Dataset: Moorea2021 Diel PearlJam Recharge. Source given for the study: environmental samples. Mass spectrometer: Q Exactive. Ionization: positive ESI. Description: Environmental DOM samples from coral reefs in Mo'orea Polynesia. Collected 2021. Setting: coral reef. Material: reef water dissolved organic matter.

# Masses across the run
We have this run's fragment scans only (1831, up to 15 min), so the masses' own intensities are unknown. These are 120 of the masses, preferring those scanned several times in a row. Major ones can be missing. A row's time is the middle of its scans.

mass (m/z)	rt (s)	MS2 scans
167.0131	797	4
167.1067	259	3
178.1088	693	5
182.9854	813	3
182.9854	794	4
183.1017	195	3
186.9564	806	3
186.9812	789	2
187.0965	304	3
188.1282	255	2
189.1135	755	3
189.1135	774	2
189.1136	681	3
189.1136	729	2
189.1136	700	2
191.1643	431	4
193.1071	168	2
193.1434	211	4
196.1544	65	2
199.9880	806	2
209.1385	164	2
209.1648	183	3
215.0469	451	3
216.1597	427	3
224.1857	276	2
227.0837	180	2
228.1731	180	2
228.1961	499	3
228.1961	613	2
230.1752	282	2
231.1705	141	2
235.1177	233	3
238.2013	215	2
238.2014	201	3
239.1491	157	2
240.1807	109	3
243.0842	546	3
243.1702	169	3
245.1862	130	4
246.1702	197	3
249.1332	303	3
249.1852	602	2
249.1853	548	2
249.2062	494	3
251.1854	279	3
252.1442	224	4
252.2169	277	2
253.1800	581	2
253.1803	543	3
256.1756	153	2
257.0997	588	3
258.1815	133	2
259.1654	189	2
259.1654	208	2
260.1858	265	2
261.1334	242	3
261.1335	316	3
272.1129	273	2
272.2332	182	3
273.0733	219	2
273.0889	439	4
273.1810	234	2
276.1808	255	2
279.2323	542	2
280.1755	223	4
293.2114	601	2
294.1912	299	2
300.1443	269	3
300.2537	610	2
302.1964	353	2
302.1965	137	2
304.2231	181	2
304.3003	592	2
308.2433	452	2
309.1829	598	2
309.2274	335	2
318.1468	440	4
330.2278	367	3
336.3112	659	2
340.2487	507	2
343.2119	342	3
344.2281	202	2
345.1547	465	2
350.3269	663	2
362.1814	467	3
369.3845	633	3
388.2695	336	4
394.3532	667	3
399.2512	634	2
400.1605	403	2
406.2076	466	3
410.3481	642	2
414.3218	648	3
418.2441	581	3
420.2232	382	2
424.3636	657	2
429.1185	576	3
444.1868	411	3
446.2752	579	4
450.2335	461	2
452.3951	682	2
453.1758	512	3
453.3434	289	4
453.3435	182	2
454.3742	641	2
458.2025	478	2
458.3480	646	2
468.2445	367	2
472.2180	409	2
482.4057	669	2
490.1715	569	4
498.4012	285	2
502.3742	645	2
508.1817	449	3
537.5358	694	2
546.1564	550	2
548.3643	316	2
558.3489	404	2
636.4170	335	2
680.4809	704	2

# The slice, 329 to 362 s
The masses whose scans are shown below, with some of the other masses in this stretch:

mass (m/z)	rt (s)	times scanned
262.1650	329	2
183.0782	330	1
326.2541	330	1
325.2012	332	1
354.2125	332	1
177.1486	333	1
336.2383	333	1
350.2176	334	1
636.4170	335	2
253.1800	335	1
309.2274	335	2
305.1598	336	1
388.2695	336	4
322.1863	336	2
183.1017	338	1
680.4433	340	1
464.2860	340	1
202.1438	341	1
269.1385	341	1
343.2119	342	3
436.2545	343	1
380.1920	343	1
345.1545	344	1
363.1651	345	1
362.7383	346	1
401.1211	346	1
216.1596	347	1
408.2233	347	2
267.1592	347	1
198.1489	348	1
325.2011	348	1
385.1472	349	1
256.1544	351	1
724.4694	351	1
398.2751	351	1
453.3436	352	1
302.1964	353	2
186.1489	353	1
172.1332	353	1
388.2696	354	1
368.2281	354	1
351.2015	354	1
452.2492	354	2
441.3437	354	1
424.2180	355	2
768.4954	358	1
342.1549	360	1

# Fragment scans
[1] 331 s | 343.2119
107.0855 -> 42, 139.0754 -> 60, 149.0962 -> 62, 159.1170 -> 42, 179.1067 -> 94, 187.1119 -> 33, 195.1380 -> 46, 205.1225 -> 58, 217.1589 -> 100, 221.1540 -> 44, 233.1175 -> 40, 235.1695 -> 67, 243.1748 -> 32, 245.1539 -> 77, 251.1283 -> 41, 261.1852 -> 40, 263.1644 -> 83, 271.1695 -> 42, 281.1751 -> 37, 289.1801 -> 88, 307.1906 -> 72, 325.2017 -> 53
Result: Likely formula C18H30O6 ([M+H]+, ion C18H31O6+).
Peaks: 325.2017: C18H29O5+; 307.1906: C18H27O4+; 289.1801: C18H25O3+; 281.1751: C16H25O4+; 271.1695: C18H23O2+; 263.1644: C16H23O3+; 261.1852: C17H25O2+; 245.1539: C16H21O2+; 243.1748: C17H23O+; 235.1695: C15H23O2+; 221.1540: C14H21O2+; 217.1589: C15H21O+; 195.1380: C12H19O2+; 187.1119: C13H15O+; 179.1067: C11H15O2+; 159.1170: C12H15+; 149.0962: C10H13O+; 139.0754: C8H11O2+; 107.0855: C8H11+

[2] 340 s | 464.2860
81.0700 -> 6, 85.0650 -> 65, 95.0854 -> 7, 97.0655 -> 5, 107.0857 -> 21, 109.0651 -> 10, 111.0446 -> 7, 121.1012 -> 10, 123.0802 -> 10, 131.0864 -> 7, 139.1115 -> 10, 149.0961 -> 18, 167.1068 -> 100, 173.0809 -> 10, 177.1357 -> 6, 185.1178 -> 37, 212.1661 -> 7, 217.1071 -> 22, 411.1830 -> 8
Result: Ranked ion formulas (unconfirmed): C22H42NO9+, score 0.74. If right, neutral C22H38O9, [M+NH4]+. Assuming C22H42NO9+: fragments: 217.1071 C10H17O5+, 185.1178 C10H17O3+, 173.0809 C8H13O4+, 167.1068 C10H15O2+, 149.0961 C10H13O+, 139.1115 C9H15O+, 131.0864 C10H11+, 123.0802 C8H11O+, 121.1012 C9H13+, 111.0446 C6H7O2+, 109.0651 C7H9O+, 107.0857 C8H11+, 97.0655 C6H9O+, 95.0854 C7H11+, 85.0650 C5H9O+, 81.0700 C6H9+. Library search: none.

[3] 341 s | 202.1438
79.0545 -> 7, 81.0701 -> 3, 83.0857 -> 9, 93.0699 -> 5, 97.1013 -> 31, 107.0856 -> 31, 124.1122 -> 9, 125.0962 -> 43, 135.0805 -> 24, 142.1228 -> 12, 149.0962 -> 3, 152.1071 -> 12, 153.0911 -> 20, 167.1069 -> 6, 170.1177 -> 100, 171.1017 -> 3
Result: Composition C10H20NO3+; not identified further.
Peaks: 170.1177: C9H16NO2+; 167.1069: C10H15O2+; 153.0911: C9H13O2+; 152.1071: C9H14NO+; 142.1228: C8H16NO+; 135.0805: C9H11O+; 125.0962: C8H13O+; 124.1122: C8H14N+; 107.0856: C8H11+; 97.1013: C7H13+; 93.0699: C7H9+; 83.0857: C6H11+; 79.0545: C6H7+

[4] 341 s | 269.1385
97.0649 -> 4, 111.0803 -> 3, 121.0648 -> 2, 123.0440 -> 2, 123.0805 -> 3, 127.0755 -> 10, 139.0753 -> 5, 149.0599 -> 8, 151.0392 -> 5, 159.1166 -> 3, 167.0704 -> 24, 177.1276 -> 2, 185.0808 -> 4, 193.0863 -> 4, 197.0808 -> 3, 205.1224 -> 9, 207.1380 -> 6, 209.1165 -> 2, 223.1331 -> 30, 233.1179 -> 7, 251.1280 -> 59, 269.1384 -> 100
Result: Composition C14H21O5+; not identified further.
Peaks: 269.1384: precursor; 251.1280: C14H19O4+; 233.1179: C14H17O3+; 223.1331: C13H19O3+; 209.1165: C12H17O3+; 207.1380: C13H19O2+; 205.1224: C13H17O2+; 197.0808: C10H13O4+; 193.0863: C11H13O3+; 185.0808: C9H13O4+; 177.1276: C12H17O+; 167.0704: C9H11O3+; 159.1166: C12H15+; 151.0392: C8H7O3+; 149.0599: C9H9O2+; 139.0753: C8H11O2+; 127.0755: C7H11O2+; 123.0805: C8H11O+; 121.0648: C8H9O+; 111.0803: C7H11O+; 97.0649: C6H9O+

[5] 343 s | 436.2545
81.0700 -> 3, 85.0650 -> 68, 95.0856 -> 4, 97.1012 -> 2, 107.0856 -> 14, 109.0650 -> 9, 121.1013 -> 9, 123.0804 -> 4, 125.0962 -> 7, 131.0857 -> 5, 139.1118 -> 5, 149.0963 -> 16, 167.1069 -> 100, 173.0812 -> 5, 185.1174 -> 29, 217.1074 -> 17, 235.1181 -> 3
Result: Likely formula C20H34O9 ([M+NH4]+, ion C20H38NO9+).
Peaks: 217.1074: C10H17O5+; 185.1174: C10H17O3+; 173.0812: C8H13O4+; 167.1069: C10H15O2+; 149.0963: C10H13O+; 139.1118: C9H15O+; 131.0857: C10H11+; 125.0962: C8H13O+; 121.1013: C9H13+; 109.0650: C7H9O+; 107.0856: C8H11+; 95.0856: C7H11+; 85.0650: C5H9O+

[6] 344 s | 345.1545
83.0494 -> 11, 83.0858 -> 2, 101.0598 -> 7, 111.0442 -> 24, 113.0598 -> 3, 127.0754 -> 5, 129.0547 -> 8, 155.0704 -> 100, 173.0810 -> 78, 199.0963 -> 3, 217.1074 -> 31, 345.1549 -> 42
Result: Composition C16H25O8+; not identified further.
Peaks: 345.1549: precursor; 217.1074: C10H17O5+; 173.0810: C8H13O4+; 155.0704: C8H11O3+; 129.0547: C6H9O3+; 127.0754: C7H11O2+; 111.0442: C6H7O2+; 101.0598: C5H9O2+; 83.0494: C5H7O+

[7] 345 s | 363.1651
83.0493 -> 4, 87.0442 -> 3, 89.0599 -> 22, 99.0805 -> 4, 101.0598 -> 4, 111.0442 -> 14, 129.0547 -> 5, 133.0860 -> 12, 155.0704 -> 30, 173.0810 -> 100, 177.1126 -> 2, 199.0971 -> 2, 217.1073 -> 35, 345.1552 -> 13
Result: Tentatively O=C(O)CCCCC(=O)OCCOCCOC(=O)CCCCC(=O)O (C16H26O9, [M+H]+). Likely class: Carboxylic acids and derivatives.
Structure candidates for C16H26O9 [M+H]+, most likely first: O=C(O)CCCCC(=O)OCCOCCOC(=O)CCCCC(=O)O 0.57; none of these 0.43
Peaks: 345.1552: C16H25O8+; 217.1073: C10H17O5+; 173.0810: C8H13O4+; 155.0704: C8H11O3+; 133.0860: C6H13O3+; 129.0547: C6H9O3+; 111.0442: C6H7O2+; 101.0598: C5H9O2+; 89.0599: C4H9O2+

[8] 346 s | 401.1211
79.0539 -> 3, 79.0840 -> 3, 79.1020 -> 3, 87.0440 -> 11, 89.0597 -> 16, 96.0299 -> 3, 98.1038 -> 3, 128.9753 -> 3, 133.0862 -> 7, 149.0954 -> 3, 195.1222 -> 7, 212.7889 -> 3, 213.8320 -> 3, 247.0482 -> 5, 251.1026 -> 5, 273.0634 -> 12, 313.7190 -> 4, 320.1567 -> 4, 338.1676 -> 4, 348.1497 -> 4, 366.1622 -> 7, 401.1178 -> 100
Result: Elutes with scan 7, and together they fit one molecule, C16H26O9, as [M+H]+ there and [M+K]+ here. Going by this scan only: By mass alone: 133.0862 C6H13O3+, 89.0597 C4H9O2+, 87.0440 C4H7O2+, 79.0539 C6H7+. Often a marker: 133.0862 (polyethylene glycol unit), 89.0597 (polyethylene glycol unit); isomers are possible. Formula: undetermined. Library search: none.

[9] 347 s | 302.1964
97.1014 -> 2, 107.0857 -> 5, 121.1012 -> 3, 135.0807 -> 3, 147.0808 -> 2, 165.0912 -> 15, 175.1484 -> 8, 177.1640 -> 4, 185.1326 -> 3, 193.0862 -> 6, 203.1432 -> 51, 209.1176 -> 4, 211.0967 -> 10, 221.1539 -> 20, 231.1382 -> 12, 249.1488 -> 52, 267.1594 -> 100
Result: Composition C15H28NO5+; not identified further.
Peaks: 267.1594: C15H23O4+; 249.1488: C15H21O3+; 231.1382: C15H19O2+; 221.1539: C14H21O2+; 209.1176: C12H17O3+; 203.1432: C14H19O+; 177.1640: C13H21+; 175.1484: C13H19+; 165.0912: C10H13O2+; 107.0857: C8H11+

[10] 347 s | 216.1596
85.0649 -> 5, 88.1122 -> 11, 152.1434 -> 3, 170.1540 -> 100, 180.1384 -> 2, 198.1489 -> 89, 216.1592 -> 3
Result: Likely formula C11H21NO3 ([M+H]+, ion C11H22NO3+). Likely class: Fatty Acyls.
Structure candidates for C11H21NO3 [M+H]+, most likely first: 6-oxo-6-(pentylamino)hexanoic acid, CCCCCNC(=O)CCCCC(=O)O 0.39; 6-(3-methylbutylamino)-6-oxohexanoic acid, CC(C)CCNC(=O)CCCCC(=O)O 0.19; 6-(2-methylbutylamino)-6-oxohexanoic acid, CCC(C)CNC(=O)CCCCC(=O)O 0.09; none of these 0.33
Peaks: 216.1592: precursor; 198.1489: C11H20NO2+; 170.1540: C10H20NO+; 88.1122: C5H14N+; 85.0649: C5H9O+

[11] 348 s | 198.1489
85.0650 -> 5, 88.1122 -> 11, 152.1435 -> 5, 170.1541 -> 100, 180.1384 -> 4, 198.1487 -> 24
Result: Appears at about the same time as scan 10, and together they fit one molecule, C11H21NO3, as [M+H]+ there and [M+H-H2O]+ here. That would make the ion C11H20NO2+.
Peaks: 198.1487: precursor; 170.1541: C10H20NO+; 152.1435: C10H18N+; 88.1122: C5H14N+; 85.0650: C5H9O+

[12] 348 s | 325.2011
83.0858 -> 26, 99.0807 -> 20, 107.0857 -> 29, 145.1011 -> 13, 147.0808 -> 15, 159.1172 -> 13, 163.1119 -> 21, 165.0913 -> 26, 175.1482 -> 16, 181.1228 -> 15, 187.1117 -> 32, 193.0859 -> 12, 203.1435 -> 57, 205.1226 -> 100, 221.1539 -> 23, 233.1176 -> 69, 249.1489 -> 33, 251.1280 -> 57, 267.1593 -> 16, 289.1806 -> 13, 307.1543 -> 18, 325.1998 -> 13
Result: Composition C18H29O5+; not identified further.
Peaks: 325.1998: precursor; 289.1806: C18H25O3+; 267.1593: C15H23O4+; 251.1280: C14H19O4+; 249.1489: C15H21O3+; 221.1539: C14H21O2+; 205.1226: C13H17O2+; 203.1435: C14H19O+; 193.0859: C11H13O3+; 181.1228: C11H17O2+; 175.1482: C13H19+; 165.0913: C10H13O2+; 163.1119: C11H15O+; 159.1172: C12H15+; 147.0808: C10H11O+; 145.1011: C11H13+; 107.0857: C8H11+; 99.0807: C6H11O+; 83.0858: C6H11+

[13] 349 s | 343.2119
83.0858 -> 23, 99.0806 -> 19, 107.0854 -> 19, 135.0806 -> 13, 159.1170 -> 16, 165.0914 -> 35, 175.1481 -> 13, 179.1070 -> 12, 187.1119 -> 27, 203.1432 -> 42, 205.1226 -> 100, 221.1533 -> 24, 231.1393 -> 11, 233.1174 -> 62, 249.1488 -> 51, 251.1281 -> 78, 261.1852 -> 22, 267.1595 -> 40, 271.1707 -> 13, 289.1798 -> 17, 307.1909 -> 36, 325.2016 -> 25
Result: Best ion formula, uncertain: C18H31O6+.
Peaks: 325.2016: C18H29O5+; 307.1909: C18H27O4+; 289.1798: C18H25O3+; 271.1707: C18H23O2+; 267.1595: C15H23O4+; 261.1852: C17H25O2+; 249.1488: C15H21O3+; 231.1393: C15H19O2+; 221.1533: C14H21O2+; 187.1119: C13H15O+; 179.1070: C11H15O2+; 175.1481: C13H19+; 165.0914: C10H13O2+; 159.1170: C12H15+; 135.0806: C9H11O+; 107.0854: C8H11+; 99.0806: C6H11O+; 83.0858: C6H11+

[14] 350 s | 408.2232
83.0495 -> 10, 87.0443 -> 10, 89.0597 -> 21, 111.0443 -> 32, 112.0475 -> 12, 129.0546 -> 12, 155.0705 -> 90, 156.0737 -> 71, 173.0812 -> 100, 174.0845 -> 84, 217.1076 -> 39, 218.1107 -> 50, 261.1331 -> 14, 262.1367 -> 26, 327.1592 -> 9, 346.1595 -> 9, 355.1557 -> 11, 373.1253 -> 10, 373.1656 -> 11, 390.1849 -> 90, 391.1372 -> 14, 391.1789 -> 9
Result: Best ion formula, uncertain: C18H34NO9+. A better scan would help confirm this.

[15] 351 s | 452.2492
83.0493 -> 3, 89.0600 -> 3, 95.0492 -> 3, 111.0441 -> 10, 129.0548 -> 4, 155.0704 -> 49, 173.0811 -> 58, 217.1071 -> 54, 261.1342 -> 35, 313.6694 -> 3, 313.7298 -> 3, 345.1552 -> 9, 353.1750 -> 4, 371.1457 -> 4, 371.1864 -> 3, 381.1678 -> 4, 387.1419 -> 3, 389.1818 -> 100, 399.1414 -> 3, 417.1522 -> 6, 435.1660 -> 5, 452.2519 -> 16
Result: Likely formula C20H34O10 ([M+NH4]+, ion C20H38NO10+).
Peaks: 452.2519: precursor; 389.1818: C18H29O9+; 261.1342: C12H21O6+; 217.1071: C10H17O5+; 173.0811: C8H13O4+; 155.0704: C8H11O3+; 111.0441: C6H7O2+

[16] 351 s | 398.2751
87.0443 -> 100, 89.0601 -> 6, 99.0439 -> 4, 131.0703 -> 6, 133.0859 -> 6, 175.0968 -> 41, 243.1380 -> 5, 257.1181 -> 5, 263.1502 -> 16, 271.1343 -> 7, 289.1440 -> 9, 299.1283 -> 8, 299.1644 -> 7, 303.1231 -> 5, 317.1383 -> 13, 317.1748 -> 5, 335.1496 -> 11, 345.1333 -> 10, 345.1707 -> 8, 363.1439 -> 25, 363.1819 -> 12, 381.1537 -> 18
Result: Likely formula C18H36O8 ([M+NH4]+, ion C18H40NO8+).
Peaks: 175.0968: C8H15O4+; 133.0859: C6H13O3+; 131.0703: C6H11O3+; 99.0439: C5H7O2+; 89.0601: C4H9O2+; 87.0443: C4H7O2+

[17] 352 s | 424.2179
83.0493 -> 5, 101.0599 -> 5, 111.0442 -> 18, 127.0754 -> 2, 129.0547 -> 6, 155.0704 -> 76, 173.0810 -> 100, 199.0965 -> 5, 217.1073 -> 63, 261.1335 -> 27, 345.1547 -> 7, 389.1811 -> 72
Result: Likely formula C18H30O10 ([M+NH4]+, ion C18H34NO10+). Likely class: Carboxylic acids and derivatives.
Structure candidates for C18H30O10 [M+NH4]+, most likely first: O=C(O)CCCCC(=O)OCCOCCOCCOC(=O)CCCCC(=O)O 0.30; O=C(CCCCC(=O)OCCOC(=O)CCCCC(=O)OCCO)OCCO 0.05; O=C(O)CCCCC(=O)OCCOCCOC(=O)CCCCC(=O)OCCO (in silico) 0.03; none of these 0.62
Peaks: 389.1811: C18H29O9+; 345.1547: C16H25O8+; 261.1335: C12H21O6+; 217.1073: C10H17O5+; 199.0965: C10H15O4+; 173.0810: C8H13O4+; 155.0704: C8H11O3+; 129.0547: C6H9O3+; 111.0442: C6H7O2+; 101.0599: C5H9O2+; 83.0493: C5H7O+

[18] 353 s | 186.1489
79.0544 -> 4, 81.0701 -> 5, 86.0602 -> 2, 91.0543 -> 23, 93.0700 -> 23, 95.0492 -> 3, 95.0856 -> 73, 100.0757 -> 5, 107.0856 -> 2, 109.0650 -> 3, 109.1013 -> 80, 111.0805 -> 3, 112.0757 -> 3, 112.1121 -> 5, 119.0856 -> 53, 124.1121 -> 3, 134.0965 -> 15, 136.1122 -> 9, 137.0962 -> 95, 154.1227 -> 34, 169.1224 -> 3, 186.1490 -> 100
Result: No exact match. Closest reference: gabapentin, NCC1(CC(=O)O)CCCCC1 ([M+H]+ 172.1332), shifted by +14.0157 (+CH2). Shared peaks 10, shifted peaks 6. Likely C10H19NO2, observed as [M+H]+. The link is tentative.
Peaks: 186.1490: precursor; 154.1227: C9H16NO+; 137.0962: C9H13O+; 136.1122: C9H14N+; 124.1121: C8H14N+; 119.0856: C9H11+; 112.1121: C7H14N+; 109.1013: C8H13+; 107.0856: C8H11+; 95.0856: C7H11+; 93.0700: C7H9+; 91.0543: C7H7+; 81.0701: C6H9+; 79.0544: C6H7+

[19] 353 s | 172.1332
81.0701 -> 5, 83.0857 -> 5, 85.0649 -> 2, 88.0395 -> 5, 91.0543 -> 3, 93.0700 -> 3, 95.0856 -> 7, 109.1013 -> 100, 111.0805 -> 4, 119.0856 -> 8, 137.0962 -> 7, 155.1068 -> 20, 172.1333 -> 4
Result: Likely formula C9H14O2 ([M+NH4]+, ion C9H18NO2+).
Peaks: 172.1333: precursor; 155.1068: C9H15O2+; 137.0962: C9H13O+; 119.0856: C9H11+; 111.0805: C7H11O+; 109.1013: C8H13+; 95.0856: C7H11+; 83.0857: C6H11+; 81.0701: C6H9+

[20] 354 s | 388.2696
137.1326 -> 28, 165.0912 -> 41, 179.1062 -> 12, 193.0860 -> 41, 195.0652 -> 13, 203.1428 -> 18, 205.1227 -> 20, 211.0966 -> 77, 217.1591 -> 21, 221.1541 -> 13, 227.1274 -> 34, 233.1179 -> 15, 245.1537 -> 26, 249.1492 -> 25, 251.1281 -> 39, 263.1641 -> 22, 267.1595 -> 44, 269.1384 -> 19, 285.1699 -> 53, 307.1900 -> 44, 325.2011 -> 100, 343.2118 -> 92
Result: Likely formula C20H34O6 ([M+NH4]+, ion C20H38NO6+).
Peaks: 343.2118: C18H31O6+; 325.2011: C18H29O5+; 307.1900: C18H27O4+; 285.1699: C15H25O5+; 227.1274: C12H19O4+; 211.0966: C11H15O4+; 205.1227: C13H17O2+; 203.1428: C14H19O+; 195.0652: C10H11O4+; 193.0860: C11H13O3+; 179.1062: C11H15O2+; 165.0912: C10H13O2+; 137.1326: C10H17+

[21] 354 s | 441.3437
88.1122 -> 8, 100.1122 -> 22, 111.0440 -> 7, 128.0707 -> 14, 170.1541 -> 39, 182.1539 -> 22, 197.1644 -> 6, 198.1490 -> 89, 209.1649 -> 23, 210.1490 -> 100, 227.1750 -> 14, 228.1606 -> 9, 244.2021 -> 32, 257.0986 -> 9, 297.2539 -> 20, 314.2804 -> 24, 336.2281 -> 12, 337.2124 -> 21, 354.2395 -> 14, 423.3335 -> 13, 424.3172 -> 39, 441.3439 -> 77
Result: Likely formula C23H44N4O4 ([M+H]+, ion C23H45N4O4+).
Peaks: 441.3439: precursor; 424.3172: C23H42N3O4+; 423.3335: C23H43N4O3+; 354.2395: C18H32N3O4+; 336.2281: C20H32O4+•; 314.2804: C17H36N3O2+; 297.2539: C17H33N2O2+; 244.2021: C12H26N3O2+; 228.1606: C12H22NO3+; 227.1750: C12H23N2O2+; 210.1490: C12H20NO2+; 209.1649: C12H21N2O+; 198.1490: C11H20NO2+; 197.1644: C11H21N2O+; 182.1539: C11H20NO+; 170.1541: C10H20NO+; 128.0707: C6H10NO2+; 111.0440: C6H7O2+; 100.1122: C6H14N+; 88.1122: C5H14N+

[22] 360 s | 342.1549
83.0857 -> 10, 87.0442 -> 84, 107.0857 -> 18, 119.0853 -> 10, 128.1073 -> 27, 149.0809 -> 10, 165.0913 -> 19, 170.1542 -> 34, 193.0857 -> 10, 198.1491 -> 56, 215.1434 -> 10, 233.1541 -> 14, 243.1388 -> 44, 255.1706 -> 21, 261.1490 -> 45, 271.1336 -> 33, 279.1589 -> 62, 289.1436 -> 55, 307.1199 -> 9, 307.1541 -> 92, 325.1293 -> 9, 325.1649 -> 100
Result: Composition C16H24NO7+; not identified further.

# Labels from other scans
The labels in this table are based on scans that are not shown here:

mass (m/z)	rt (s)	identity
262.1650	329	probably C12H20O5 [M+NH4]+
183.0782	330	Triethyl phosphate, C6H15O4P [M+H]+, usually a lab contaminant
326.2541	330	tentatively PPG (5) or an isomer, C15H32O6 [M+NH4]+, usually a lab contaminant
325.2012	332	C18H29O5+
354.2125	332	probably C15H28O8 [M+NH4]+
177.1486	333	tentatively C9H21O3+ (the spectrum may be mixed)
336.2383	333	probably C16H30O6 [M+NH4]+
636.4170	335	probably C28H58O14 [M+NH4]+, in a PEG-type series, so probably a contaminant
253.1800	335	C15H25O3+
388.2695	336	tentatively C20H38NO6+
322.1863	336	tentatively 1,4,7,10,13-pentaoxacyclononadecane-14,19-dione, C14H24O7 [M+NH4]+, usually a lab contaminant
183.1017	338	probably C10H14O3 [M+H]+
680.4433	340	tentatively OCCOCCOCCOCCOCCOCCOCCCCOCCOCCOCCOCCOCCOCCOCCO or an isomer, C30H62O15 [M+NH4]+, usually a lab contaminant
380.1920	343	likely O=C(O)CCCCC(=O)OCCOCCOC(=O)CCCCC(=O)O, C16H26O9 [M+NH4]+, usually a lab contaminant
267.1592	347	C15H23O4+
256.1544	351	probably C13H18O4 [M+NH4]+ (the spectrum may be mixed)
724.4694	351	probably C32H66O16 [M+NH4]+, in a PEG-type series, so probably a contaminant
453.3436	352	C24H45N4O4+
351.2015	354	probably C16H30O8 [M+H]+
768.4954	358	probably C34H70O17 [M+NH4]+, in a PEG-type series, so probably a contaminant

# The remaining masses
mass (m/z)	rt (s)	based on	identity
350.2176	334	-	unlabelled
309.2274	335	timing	probably [M+H]+ of the molecule that gives 326.2541 (tentatively PPG (5) or an isomer), usually a lab contaminant
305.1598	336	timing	probably [M+H]+ of the molecule that gives 322.1863 (C14H24O7), usually a lab contaminant
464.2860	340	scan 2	unlabelled
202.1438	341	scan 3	C10H20NO3+
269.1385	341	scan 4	C14H21O5+
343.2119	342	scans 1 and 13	probably C18H30O6 [M+H]+
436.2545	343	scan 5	probably C20H34O9 [M+NH4]+
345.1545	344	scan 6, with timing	probably [M+H-H2O]+ of the molecule that gives 380.1920 (likely O=C(O)CCCCC(=O)OCCOCCOC(=O)CCCCC(=O)O), usually a lab contaminant
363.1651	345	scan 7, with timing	probably [M+H]+ of the molecule that gives 380.1920 (likely O=C(O)CCCCC(=O)OCCOCCOC(=O)CCCCC(=O)O), usually a lab contaminant
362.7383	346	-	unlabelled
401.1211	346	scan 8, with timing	probably [M+K]+ of the molecule that gives 380.1920 (likely O=C(O)CCCCC(=O)OCCOCCOC(=O)CCCCC(=O)O), usually a lab contaminant
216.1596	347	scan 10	probably C11H21NO3 [M+H]+
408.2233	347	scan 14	tentatively C18H34NO9+
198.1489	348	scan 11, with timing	probably [M+H-H2O]+ of the molecule that gives 216.1596 (C11H21NO3)
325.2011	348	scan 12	C18H29O5+
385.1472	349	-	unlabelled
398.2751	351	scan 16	probably C18H36O8 [M+NH4]+
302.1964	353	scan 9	C15H28NO5+
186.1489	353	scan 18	probably C10H19NO2 [M+H]+
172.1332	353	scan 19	probably C9H14O2 [M+NH4]+
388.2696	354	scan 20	probably C20H34O6 [M+NH4]+
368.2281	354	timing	probably [M+NH4]+ of the molecule that gives 351.2015 (C16H30O8)
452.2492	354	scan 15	probably C20H34O10 [M+NH4]+
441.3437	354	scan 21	probably C23H44N4O4 [M+H]+
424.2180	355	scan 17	probably C18H30O10 [M+NH4]+
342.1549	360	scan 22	probably C16H24NO7+

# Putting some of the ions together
- At 330 s, 2 masses probably come from one molecule, tentatively PPG (5) or an isomer (C15H32O6), usually a lab contaminant: 326.2541 [M+NH4]+ and 309.2274 [M+H]+.
- At 336 s, 2 masses probably come from one molecule, tentatively 1,4,7,10,13-pentaoxacyclononadecane-14,19-dione (C14H24O7), usually a lab contaminant: 322.1863 [M+NH4]+ and 305.1598 [M+H]+.
- At 343 s, 4 masses probably come from one molecule, likely O=C(O)CCCCC(=O)OCCOCCOC(=O)CCCCC(=O)O (C16H26O9), usually a lab contaminant: 380.1920 [M+NH4]+, 363.1651 [M+H]+, 401.1211 [M+K]+ and 345.1545 [M+H-H2O]+.
- At 347 s, 2 masses probably come from one molecule, C11H21NO3: 216.1596 [M+H]+ and 198.1489 [M+H-H2O]+.
- At 354 s, 2 masses probably come from one molecule, C16H30O8: 351.2015 [M+H]+ and 368.2281 [M+NH4]+.